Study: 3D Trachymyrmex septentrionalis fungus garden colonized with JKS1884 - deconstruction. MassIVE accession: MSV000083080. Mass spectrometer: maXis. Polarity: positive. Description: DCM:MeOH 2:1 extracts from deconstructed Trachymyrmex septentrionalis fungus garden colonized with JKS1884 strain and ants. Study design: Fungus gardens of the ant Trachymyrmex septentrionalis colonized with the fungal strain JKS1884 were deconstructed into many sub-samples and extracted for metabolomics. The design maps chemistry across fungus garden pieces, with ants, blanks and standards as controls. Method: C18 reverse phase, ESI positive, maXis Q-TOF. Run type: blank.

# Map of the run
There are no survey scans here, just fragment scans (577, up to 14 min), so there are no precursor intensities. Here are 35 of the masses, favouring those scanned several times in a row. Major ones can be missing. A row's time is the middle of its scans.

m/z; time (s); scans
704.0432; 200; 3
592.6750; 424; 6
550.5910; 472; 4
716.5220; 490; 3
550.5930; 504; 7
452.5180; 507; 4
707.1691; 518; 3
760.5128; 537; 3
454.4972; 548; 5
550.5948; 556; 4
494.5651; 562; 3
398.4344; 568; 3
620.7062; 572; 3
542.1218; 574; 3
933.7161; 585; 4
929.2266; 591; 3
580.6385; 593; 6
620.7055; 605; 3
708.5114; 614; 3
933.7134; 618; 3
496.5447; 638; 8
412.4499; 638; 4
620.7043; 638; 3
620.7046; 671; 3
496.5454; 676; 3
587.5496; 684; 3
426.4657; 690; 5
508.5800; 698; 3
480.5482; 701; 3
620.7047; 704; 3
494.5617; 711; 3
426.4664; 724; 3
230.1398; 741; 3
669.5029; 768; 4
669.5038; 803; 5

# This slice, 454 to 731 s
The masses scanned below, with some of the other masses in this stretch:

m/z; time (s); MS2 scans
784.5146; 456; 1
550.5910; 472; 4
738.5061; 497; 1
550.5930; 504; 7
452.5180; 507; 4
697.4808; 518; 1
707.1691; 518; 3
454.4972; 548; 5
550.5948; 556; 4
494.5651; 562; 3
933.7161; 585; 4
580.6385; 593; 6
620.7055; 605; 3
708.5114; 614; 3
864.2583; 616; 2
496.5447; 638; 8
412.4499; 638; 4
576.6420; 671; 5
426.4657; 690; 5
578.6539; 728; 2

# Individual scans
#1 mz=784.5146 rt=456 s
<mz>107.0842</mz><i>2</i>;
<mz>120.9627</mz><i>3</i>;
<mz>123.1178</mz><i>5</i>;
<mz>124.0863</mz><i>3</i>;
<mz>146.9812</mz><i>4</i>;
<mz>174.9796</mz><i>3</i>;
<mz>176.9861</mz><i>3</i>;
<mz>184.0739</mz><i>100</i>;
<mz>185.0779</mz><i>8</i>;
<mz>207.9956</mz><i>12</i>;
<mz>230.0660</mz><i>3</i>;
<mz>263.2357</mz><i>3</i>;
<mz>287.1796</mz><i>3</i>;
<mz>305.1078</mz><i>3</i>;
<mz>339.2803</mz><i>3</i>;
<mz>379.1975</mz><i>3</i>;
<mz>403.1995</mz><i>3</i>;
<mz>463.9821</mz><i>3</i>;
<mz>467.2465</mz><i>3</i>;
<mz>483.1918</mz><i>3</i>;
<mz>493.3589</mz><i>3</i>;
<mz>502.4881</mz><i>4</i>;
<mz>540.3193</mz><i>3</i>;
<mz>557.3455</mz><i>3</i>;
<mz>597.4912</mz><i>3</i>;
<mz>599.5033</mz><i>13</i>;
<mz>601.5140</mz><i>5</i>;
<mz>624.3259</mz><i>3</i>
Ion formula probably C42H75NO10P+. Class: Glycerophospholipids.
Assigned peaks: 123.1178: C9H15+ | 184.0739: C5H15NO4P+ | 599.5033: C39H67O4+ (C3H8NO6P lost)

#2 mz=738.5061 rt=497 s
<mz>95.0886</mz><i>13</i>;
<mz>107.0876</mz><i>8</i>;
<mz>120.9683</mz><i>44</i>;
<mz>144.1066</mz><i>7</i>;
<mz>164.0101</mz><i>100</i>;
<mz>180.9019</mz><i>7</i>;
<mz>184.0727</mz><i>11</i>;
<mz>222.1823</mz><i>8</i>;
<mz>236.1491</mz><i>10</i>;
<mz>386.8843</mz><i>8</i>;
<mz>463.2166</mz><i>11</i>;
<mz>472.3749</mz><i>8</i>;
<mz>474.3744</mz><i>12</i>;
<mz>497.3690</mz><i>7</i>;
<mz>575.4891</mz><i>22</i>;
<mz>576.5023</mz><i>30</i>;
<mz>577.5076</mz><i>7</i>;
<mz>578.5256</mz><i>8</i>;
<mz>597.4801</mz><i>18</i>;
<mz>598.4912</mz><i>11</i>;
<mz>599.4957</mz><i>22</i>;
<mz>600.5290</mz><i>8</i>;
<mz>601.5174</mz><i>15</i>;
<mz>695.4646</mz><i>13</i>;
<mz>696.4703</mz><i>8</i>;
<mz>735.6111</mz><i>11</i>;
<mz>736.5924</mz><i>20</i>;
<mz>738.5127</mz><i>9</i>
Ion formula probably C39H74NNaO8P+. This scan alone may not settle the call.
Assigned peaks: 120.9683: C2H2O4P+ | 222.1823: C12H25NNaO+ | 236.1491: C10H22NO5+ | 472.3749: C28H51NNaO3+ | 598.4912: C33H70NNaO4P+ (C6H4O4 lost) | 601.5174: C37H70NaO4+ (C2H4NO4P lost) | 695.4646: C37H69NaO8P+ (C2H5N lost) | 738.5127: C39H74NNaO8P+ precursor

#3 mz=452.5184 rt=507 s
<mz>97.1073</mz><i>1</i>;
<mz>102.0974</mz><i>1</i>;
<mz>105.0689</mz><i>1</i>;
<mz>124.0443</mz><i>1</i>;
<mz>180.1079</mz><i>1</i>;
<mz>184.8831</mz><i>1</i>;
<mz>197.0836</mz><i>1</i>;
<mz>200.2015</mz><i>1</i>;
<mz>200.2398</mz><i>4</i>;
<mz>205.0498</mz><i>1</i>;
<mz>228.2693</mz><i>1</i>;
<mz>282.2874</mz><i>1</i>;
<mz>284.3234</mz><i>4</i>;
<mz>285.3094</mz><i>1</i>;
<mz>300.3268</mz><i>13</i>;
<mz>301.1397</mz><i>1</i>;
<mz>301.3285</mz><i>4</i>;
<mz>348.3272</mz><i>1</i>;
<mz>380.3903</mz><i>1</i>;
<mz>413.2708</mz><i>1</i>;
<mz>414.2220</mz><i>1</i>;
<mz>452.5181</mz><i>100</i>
Ion formula probably C31H66N+. This scan alone may not settle the call.

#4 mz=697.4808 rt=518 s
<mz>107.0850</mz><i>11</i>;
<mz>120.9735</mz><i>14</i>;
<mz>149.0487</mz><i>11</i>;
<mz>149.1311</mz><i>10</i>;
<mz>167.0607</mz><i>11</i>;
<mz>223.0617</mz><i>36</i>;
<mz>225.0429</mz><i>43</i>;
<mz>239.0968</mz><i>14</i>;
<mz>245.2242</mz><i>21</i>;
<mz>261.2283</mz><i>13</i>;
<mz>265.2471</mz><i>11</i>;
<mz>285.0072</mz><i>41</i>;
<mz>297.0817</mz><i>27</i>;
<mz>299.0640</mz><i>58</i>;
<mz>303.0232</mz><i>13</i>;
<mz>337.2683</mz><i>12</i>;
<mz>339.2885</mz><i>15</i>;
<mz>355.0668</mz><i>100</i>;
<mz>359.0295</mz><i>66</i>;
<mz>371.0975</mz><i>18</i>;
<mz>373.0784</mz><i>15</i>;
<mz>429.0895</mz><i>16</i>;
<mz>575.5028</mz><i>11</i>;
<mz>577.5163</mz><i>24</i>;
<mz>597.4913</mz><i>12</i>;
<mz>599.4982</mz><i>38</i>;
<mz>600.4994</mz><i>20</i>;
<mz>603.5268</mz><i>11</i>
Small ions: 107.0850 C8H11+. No confident formula. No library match.

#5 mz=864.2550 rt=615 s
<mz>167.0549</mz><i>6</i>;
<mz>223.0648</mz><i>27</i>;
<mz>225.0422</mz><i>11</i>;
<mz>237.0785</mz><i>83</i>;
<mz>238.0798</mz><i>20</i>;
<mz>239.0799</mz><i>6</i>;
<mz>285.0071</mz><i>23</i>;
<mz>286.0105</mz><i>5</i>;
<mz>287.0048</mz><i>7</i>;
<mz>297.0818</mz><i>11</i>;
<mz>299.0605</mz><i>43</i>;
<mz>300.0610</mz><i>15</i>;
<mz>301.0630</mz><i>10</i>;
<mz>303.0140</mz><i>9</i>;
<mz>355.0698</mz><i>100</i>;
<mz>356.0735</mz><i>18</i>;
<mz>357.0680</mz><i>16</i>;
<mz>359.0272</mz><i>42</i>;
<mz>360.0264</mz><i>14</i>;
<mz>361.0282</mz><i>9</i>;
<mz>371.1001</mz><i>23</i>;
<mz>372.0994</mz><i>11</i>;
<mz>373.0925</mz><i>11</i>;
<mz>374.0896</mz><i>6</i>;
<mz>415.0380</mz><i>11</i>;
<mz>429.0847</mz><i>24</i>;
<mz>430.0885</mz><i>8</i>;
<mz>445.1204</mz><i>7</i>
Reads as siloxane background ion.

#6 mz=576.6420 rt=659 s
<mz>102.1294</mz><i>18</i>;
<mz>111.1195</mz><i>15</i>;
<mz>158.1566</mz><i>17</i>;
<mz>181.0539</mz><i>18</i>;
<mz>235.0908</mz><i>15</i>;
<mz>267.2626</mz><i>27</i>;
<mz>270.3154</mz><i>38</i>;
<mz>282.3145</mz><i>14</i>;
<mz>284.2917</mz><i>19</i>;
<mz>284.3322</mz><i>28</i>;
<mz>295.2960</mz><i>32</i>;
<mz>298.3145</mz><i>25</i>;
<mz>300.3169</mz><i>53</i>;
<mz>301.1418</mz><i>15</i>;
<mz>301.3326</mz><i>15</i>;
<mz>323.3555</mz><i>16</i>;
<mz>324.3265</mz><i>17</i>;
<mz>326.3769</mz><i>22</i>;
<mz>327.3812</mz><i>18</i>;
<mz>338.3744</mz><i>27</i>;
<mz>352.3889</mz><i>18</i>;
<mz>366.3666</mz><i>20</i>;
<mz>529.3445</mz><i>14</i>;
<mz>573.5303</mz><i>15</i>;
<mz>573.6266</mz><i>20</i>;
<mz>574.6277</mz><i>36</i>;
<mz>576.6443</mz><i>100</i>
Ion formula probably C40H82N+. Much of the strong signal is not assigned to this ion.

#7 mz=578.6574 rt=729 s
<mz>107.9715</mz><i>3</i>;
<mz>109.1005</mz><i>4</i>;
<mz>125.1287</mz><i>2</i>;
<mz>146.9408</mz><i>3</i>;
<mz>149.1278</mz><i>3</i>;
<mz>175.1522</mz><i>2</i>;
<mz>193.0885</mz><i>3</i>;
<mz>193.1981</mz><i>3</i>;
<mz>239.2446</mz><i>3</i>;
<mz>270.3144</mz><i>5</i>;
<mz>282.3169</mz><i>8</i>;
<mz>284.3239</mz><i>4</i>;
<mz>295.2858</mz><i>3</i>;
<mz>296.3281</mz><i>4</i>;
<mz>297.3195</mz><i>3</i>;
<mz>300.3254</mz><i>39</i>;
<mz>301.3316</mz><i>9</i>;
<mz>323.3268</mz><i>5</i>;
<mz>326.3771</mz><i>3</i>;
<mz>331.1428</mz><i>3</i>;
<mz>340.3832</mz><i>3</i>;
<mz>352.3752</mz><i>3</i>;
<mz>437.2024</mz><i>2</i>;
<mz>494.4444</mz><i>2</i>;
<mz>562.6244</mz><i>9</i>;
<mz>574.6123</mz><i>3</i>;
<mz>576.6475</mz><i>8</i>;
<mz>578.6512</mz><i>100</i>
Small ions: 149.1278 C6H17N2O2+, 109.1005 C8H13+. No confident formula. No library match.

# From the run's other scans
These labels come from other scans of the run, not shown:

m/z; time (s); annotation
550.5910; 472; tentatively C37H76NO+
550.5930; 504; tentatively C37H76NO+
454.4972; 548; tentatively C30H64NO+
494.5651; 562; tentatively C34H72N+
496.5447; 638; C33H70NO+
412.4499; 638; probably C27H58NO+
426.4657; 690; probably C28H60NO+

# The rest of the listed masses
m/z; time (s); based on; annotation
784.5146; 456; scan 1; tentatively C42H75NO10P+
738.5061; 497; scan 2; tentatively C39H74NNaO8P+
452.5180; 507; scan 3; tentatively C31H66N+
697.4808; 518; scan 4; unassigned
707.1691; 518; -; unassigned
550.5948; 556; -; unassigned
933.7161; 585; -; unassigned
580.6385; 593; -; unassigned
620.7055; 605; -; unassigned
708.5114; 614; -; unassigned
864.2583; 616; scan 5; probably a siloxane background ion
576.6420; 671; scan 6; tentatively C40H82N+ (the spectrum may be mixed)
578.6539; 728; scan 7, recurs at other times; unassigned (perhaps background, or a peak's tail)